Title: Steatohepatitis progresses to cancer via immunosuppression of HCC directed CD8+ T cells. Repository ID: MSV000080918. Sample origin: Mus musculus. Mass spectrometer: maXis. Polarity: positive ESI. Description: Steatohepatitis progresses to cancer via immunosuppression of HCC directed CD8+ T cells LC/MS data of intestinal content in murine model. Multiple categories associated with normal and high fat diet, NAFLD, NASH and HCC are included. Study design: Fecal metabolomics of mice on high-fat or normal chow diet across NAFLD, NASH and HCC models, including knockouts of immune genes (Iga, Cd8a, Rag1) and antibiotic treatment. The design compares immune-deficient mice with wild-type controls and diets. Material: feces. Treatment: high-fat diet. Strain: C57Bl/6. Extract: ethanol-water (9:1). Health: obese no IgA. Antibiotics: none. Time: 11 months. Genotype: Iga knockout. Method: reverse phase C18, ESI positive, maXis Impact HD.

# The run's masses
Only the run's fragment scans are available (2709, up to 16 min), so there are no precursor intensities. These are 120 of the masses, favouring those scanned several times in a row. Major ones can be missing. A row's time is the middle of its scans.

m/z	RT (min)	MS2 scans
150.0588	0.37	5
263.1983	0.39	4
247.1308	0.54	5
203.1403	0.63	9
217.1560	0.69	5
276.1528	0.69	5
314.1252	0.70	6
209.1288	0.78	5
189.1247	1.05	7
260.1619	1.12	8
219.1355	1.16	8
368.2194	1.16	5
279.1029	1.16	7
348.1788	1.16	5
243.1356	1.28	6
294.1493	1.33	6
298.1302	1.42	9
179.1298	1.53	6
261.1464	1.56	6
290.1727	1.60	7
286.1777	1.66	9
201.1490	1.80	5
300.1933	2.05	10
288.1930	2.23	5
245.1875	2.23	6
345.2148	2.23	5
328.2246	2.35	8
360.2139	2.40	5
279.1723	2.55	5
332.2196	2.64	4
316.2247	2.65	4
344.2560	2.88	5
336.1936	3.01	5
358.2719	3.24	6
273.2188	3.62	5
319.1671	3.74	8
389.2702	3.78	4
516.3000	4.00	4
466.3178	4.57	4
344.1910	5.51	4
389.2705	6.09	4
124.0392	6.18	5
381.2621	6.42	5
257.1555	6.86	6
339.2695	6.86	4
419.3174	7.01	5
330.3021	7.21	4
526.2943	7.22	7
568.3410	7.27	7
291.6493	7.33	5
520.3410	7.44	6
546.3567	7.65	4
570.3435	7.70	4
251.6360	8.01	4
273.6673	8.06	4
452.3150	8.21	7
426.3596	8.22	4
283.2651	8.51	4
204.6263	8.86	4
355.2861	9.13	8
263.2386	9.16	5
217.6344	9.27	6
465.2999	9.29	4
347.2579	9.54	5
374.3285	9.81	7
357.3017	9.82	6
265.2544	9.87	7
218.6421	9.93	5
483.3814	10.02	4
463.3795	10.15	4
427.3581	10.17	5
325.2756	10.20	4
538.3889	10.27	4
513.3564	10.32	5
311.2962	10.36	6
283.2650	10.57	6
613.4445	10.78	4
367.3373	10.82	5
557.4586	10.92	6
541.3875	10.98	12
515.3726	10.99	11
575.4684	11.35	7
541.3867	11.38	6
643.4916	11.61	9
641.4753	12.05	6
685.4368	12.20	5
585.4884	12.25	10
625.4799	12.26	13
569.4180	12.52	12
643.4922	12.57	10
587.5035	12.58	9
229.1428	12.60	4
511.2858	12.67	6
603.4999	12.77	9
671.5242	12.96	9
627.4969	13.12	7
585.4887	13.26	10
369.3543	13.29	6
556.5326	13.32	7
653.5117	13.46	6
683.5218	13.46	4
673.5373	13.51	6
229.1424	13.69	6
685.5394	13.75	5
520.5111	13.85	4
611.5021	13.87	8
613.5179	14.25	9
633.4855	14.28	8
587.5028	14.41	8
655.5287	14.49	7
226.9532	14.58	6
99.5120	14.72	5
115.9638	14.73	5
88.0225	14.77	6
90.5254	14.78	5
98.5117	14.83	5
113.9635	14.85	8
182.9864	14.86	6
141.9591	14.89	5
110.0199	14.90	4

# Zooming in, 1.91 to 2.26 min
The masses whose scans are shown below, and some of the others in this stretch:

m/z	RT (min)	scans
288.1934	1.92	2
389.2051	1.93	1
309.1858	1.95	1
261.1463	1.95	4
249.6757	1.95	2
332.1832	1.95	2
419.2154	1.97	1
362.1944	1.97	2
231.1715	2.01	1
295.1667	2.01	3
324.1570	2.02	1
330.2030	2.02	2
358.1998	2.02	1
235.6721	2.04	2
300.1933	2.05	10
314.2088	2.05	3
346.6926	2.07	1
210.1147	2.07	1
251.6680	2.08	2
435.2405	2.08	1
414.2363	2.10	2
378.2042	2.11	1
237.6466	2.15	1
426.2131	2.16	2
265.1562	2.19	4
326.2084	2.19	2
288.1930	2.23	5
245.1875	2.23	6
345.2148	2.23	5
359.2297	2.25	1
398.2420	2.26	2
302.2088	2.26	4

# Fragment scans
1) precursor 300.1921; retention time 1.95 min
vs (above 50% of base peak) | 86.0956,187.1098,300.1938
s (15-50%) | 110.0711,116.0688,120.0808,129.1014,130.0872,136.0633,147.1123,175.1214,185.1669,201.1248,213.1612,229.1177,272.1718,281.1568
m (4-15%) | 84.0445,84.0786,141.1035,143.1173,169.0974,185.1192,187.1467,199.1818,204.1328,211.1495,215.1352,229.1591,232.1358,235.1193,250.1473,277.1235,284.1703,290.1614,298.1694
Ion C14H26N3O4+, likely [M+H]+ of C14H25N3O4; structure open. A better scan would help confirm this.
Candidates for C14H25N3O4 [M+H]+, with the chance of each:
Ala-Pro-Ile, CCC(C)C(NC(=O)C1CCCN1C(=O)C(C)N)C(=O)O: 0.28
Ala-Pro-Leu, CC(C)CC(NC(=O)C1CCCN1C(=O)C(C)N)C(=O)O: 0.11
not listed: 0.61
Annotated peaks:
84.0445 = C4H6NO+
86.0956 = C5H12N+
110.0711 = C5H8N3+
120.0808 = C8H10N+
129.1014 = C6H13N2O+
130.0872 = C6H12NO2+
136.0633 = C7H8N2O+•
141.1035 = C7H13N2O+
143.1173 = C7H15N2O+
147.1123 = C6H15N2O2+
169.0974 = C8H13N2O2+
185.1192 = C13H15N+•
187.1098 = C11H13N3+•
199.1818 = C11H23N2O+
201.1248 = C9H17N2O3+ loss of C5H9NO
213.1612 = C11H21N2O2+ loss of C3H5NO2
229.1177 = C10H17N2O4+ loss of C4H9N
229.1591 = C14H19N3+•
235.1193 = C13H17NO3+•
300.1938 = precursor

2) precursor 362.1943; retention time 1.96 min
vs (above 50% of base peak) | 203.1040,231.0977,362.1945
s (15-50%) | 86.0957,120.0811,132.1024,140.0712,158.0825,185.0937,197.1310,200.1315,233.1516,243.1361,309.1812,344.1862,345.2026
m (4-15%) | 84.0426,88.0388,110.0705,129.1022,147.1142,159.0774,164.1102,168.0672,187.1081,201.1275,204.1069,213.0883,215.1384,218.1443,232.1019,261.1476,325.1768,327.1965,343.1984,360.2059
Ion C15H28N3O7+, likely [M+H]+ of C15H27N3O7; structure open.
Annotated peaks:
86.0957 = C5H12N+
88.0388 = C3H6NO2+
110.0705 = C5H8N3+
120.0811 = C8H10N+
129.1022 = C6H13N2O+
132.1024 = C6H14NO2+
140.0712 = C7H10NO2+
159.0774 = C6H11N2O3+
185.0937 = C11H11N3+•
187.1081 = C8H15N2O3+
200.1315 = C13H16N2+•
201.1275 = C14H17O+
203.1040 = C8H15N2O4+
213.0883 = C9H13N2O4+
215.1384 = C10H19N2O3+
231.0977 = C9H15N2O5+
233.1516 = C13H19N3O+•
243.1361 = C14H17N3O+•
362.1945 = precursor

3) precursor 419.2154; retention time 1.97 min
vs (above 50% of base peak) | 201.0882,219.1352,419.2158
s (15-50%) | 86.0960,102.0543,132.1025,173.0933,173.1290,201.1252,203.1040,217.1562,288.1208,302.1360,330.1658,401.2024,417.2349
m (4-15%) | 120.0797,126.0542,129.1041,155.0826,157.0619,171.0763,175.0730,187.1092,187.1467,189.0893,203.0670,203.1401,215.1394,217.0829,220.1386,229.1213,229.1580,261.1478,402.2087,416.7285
Ion C17H31N4O8+, likely [M+H]+ of C17H30N4O8; structure open.
Annotated peaks:
86.0960 = C5H12N+
102.0543 = C4H8NO2+
120.0797 = C8H10N+
126.0542 = C6H8NO2+
132.1025 = C6H14NO2+
155.0826 = C7H11N2O2+
157.0619 = C6H9N2O3+
171.0763 = C7H11N2O3+
173.0933 = C7H13N2O3+
173.1290 = C8H17N2O2+
187.1092 = C8H15N2O3+
201.0882 = C8H13N2O4+
201.1252 = C12H15N3+•
203.0670 = C7H11N2O5+
203.1040 = C8H15N2O4+
203.1401 = C9H19N2O3+
215.1394 = C10H19N2O3+
217.0829 = C8H13N2O5+
217.1562 = C10H21N2O3+
219.1352 = C9H19N2O4+
302.1360 = C12H20N3O6+
330.1658 = C14H24N3O6+ loss of C3H7NO2
401.2024 = C17H29N4O7+ loss of H2O
419.2158 = precursor

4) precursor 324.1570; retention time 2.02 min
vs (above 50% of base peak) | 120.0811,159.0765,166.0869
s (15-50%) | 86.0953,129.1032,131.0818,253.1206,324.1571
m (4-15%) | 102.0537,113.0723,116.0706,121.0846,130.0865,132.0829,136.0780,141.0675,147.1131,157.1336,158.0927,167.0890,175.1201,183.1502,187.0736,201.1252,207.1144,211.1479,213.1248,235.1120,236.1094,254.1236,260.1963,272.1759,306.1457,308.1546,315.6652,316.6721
[M+H]+ of C15H21N3O5; probably Ala-Ser-Phe, CC(N)C(=O)NC(CO)C(=O)NC(Cc1ccccc1)C(=O)O or a near isomer.
Annotated peaks:
86.0953 = C5H12N+
116.0706 = C5H10NO2+
120.0811 = C8H10N+
129.1032 = C6H13N2O+
130.0865 = C6H12NO2+
131.0818 = C5H11N2O2+
147.1131 = C6H15N2O2+
157.1336 = C8H17N2O+
158.0927 = C6H12N3O2+
159.0765 = C6H11N2O3+
166.0869 = C9H12NO2+
183.1502 = C10H19N2O+
187.0736 = C10H9N3O+•
207.1144 = C11H15N2O2+
213.1248 = C10H17N2O3+
253.1206 = C15H15N3O+•
306.1457 = C15H20N3O4+ loss of H2O
324.1571 = precursor

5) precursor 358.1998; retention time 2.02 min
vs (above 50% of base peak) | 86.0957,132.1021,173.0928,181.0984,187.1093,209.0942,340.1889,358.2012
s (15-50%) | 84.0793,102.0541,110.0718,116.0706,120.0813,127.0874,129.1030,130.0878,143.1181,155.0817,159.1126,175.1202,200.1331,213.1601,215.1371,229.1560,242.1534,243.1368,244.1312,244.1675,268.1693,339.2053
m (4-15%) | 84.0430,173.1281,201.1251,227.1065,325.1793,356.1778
Neutral losses: H2O to 340.1889, C5H7NO3 to 229.1560. Low-mass fragments fit 129.1030 C6H13N2O+, 127.0874 C6H11N2O+, 120.0813 C8H10N+, 116.0706 C5H10NO2+, 102.0541 C4H8NO2+, 86.0957 C5H12N+. Tentative formulas, best first: C16H28N3O6+ 0.32. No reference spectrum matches.

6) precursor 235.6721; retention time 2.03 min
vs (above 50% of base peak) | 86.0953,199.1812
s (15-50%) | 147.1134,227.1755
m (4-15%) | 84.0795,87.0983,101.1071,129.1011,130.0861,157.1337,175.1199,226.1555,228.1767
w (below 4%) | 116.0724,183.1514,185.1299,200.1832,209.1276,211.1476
Formula: undetermined. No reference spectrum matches.

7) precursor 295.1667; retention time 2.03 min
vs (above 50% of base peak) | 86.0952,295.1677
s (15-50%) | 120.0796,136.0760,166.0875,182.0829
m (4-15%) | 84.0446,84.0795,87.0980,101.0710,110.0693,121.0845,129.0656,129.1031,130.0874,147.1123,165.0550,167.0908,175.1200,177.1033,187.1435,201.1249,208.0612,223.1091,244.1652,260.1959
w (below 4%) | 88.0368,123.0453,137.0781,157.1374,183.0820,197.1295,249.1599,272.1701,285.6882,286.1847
The ion is C15H23N2O4+.

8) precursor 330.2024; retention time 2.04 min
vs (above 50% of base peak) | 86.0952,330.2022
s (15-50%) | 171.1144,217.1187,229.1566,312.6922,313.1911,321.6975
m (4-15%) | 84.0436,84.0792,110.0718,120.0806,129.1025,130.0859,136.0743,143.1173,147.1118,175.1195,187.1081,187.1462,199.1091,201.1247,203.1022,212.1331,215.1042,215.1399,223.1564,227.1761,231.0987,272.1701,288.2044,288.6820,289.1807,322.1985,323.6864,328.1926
Tentative composition C15H28N3O5+.

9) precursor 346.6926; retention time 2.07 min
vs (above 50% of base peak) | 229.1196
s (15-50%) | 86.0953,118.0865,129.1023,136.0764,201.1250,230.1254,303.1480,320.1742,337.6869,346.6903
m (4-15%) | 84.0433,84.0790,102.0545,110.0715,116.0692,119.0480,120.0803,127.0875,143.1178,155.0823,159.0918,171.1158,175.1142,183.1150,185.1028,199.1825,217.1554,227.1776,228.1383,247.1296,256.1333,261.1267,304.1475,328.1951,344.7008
Low-mass fragments fit 136.0764 C8H10NO+, 120.0803 C8H10N+, 118.0865 C5H12NO2+, 86.0953 C5H12N+. Formula: undetermined. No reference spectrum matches.

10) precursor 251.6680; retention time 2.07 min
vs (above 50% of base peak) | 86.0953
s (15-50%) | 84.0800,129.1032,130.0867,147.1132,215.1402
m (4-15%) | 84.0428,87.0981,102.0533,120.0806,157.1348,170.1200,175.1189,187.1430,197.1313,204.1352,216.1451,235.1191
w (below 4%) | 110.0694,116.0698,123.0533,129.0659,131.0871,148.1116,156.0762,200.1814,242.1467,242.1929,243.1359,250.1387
Formula: undetermined. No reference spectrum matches.

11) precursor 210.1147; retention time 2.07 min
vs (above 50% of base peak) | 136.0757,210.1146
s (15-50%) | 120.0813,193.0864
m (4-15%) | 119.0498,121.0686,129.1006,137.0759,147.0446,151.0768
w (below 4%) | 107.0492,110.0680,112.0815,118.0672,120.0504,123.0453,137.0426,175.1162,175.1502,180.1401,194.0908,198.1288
Neutral losses: NH3 to 193.0864, C3H9NO2 to 119.0498. Low-mass fragments fit 120.0813 C8H10N+. Tentative formulas, best first: C11H16NO3+ 0.37. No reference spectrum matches.

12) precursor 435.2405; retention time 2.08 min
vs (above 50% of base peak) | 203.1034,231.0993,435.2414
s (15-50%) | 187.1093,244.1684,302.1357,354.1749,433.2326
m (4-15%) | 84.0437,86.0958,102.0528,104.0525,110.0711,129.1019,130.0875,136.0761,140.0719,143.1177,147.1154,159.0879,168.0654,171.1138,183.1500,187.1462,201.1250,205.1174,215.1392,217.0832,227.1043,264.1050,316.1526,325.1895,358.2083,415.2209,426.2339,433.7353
Low-mass fragments fit 140.0719 C7H10NO2+, 130.0875 C6H12NO2+, 86.0958 C5H12N+. Formula: undetermined. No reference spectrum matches.

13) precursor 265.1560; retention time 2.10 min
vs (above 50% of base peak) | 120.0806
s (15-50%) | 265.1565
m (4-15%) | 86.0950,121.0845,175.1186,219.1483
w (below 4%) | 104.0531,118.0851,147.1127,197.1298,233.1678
[M+H]+ of C14H20N2O3; probably Phenylalanylvaline, CC(C)C(NC(=O)C(N)Cc1ccccc1)C(=O)O or a near isomer. Likely class: Carboxylic acids and derivatives.
Annotated peaks:
120.0806 = C8H10N+
219.1483 = C13H19N2O+ loss of CH2O2
265.1565 = precursor

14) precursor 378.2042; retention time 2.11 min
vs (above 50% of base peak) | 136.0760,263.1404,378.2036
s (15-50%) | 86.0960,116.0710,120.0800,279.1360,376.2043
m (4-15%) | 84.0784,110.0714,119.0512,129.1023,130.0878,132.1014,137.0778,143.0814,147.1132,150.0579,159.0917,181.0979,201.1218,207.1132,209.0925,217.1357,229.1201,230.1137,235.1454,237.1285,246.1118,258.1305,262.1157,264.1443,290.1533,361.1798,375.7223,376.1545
Tentatively Tyr-Val-Pro, CC(C)C(NC(=O)C(N)Cc1ccc(O)cc1)C(=O)N1CCCC1C(=O)O or a related isomer (C19H27N3O5, [M+H]+).
Candidates for C19H27N3O5 [M+H]+, with the chance of each:
Tyr-Val-Pro, CC(C)C(NC(=O)C(N)Cc1ccc(O)cc1)C(=O)N1CCCC1C(=O)O: 0.11
Val-Tyr-Pro, CC(C)C(N)C(=O)NC(Cc1ccc(O)cc1)C(=O)N1CCCC1C(=O)O: 0.08
not listed: 0.81
Annotated peaks:
86.0960 = C5H12N+
110.0714 = C5H8N3+
116.0710 = C5H10NO2+
120.0800 = C8H10N+
129.1023 = C6H13N2O+
132.1014 = C6H14NO2+
136.0760 = C8H10NO+
143.0814 = C6H11N2O2+
147.1132 = C6H15N2O2+
159.0917 = C10H11N2+
181.0979 = C9H13N2O2+
207.1132 = C11H15N2O2+
209.0925 = C10H13N2O3+
229.1201 = C10H17N2O4+
230.1137 = C9H16N3O4+
235.1454 = C13H19N2O2+
237.1285 = C17H17O+
246.1118 = C14H16NO3+
263.1404 = C14H19N2O3+
378.2036 = precursor

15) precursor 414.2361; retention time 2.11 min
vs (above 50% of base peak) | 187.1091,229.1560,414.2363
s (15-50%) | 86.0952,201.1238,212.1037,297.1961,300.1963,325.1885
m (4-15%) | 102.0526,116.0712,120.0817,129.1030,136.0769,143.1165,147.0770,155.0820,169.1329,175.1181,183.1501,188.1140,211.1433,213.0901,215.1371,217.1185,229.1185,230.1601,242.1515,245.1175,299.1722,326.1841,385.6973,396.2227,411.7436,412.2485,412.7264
Ion C18H32N5O6+, likely [M+H]+ of C18H31N5O6; structure open. Likely class: Polypeptides. A better scan would help confirm this.
Annotated peaks:
116.0712 = C5H10NO2+
120.0817 = C8H10N+
129.1030 = C6H13N2O+
136.0769 = C8H10NO+
147.0770 = C5H11N2O3+
155.0820 = C7H11N2O2+
169.1329 = C9H17N2O+
175.1181 = C6H15N4O2+
183.1501 = C10H19N2O+
187.1091 = C8H15N2O3+
201.1238 = C9H17N2O3+
211.1433 = C11H19N2O2+
212.1037 = C9H14N3O3+
213.0901 = C14H13O2+
217.1185 = C9H17N2O4+
229.1185 = C10H17N2O4+
229.1560 = C11H21N2O3+
245.1175 = C15H17O3+
297.1961 = C17H23N5+•
299.1722 = C13H23N4O4+
300.1963 = C17H24N4O+•
325.1885 = C15H25N4O4+ loss of C3H7NO2
396.2227 = C18H30N5O5+ loss of H2O
414.2363 = precursor

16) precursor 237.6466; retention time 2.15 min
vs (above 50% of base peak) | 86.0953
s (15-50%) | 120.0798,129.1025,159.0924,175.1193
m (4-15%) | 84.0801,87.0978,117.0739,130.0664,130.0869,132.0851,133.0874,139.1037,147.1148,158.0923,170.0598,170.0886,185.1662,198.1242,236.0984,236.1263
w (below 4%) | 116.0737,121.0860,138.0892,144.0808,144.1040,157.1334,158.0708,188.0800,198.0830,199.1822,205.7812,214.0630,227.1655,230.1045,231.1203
Formula: undetermined. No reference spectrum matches.

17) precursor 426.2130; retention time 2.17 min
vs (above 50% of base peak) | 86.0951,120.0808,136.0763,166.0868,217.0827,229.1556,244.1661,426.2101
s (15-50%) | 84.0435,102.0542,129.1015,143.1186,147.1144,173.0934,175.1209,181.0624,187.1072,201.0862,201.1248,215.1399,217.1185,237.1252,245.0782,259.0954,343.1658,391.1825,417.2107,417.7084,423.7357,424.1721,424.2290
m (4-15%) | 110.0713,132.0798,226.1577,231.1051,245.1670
Low-mass fragments fit 143.1186 C7H15N2O+, 136.0763 C8H10NO+, 120.0808 C8H10N+, 102.0542 C4H8NO2+. Formula: undetermined. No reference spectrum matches.

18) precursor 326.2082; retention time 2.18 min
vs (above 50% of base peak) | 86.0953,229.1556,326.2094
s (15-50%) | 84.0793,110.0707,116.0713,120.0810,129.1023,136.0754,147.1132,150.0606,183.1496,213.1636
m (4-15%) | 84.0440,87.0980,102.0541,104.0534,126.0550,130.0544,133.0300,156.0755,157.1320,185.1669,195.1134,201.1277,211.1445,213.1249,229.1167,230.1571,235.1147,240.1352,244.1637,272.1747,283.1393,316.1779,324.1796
Tentative composition C16H28N3O4+.
Annotated peaks:
84.0440 = C4H6NO+
86.0953 = C5H12N+
102.0541 = C4H8NO2+
110.0707 = C5H8N3+
116.0713 = C5H10NO2+
120.0810 = C8H10N+
126.0550 = C6H8NO2+
129.1023 = C6H13N2O+
136.0754 = C8H10NO+
147.1132 = C6H15N2O2+
183.1496 = C10H19N2O+
195.1134 = C10H15N2O2+
201.1277 = C14H17O+
211.1445 = C11H19N2O2+
213.1249 = C10H17N2O3+
229.1167 = C10H17N2O4+ loss of C6H11N
229.1556 = C11H21N2O3+ loss of C5H7NO
240.1352 = C11H18N3O3+ loss of C5H10O
272.1747 = C16H22N3O+ loss of 3 H2O
326.2094 = precursor

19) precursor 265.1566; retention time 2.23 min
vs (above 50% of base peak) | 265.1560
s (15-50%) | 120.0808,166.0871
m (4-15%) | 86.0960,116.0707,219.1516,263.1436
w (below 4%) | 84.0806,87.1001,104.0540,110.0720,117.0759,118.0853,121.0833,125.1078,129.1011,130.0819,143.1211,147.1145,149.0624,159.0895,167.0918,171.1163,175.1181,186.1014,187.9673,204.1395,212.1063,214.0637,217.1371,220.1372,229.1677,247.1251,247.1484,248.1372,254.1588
Ion C14H21N2O3+, likely [M+H]+ of C14H20N2O3; structure open.
Annotated peaks:
84.0806 = C5H10N+
86.0960 = C5H12N+
116.0707 = C5H10NO2+
118.0853 = C5H12NO2+
120.0808 = C8H10N+
129.1011 = C6H13N2O+
166.0871 = C9H12NO2+ loss of C5H9NO
171.1163 = C13H15+ loss of CH6N2O3
265.1560 = precursor

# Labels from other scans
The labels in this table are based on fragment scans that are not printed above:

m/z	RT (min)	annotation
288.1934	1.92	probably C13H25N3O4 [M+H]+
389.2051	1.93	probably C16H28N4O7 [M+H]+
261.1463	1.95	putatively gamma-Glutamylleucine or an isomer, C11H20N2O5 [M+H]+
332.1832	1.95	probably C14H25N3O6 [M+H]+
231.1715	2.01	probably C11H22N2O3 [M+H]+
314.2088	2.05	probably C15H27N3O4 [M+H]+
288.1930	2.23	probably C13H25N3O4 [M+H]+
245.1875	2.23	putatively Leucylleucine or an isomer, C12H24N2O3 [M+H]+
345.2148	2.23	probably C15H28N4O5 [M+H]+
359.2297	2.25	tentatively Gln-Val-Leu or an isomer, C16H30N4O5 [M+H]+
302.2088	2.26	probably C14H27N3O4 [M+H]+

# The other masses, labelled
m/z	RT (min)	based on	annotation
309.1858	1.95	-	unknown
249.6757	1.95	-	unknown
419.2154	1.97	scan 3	probably C17H30N4O8 [M+H]+
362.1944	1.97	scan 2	probably C15H27N3O7 [M+H]+
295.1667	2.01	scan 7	probably C15H23N2O4+
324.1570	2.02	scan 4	likely Ala-Ser-Phe or an isomer, C15H21N3O5 [M+H]+
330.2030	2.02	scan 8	tentatively C15H28N3O5+
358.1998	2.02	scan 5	unknown
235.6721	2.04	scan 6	unknown
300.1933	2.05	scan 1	probably C14H25N3O4 [M+H]+
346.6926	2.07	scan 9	unknown
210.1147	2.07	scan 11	unknown
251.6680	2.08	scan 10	unknown
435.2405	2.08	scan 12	unknown
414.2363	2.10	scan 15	probably C18H31N5O6 [M+H]+
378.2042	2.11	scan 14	tentatively Tyr-Val-Pro or an isomer, C19H27N3O5 [M+H]+
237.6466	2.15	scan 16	unknown
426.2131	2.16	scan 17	unknown
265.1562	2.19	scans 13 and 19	likely Phenylalanylvaline or an isomer, C14H20N2O3 [M+H]+
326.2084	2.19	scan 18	tentatively C16H28N3O4+
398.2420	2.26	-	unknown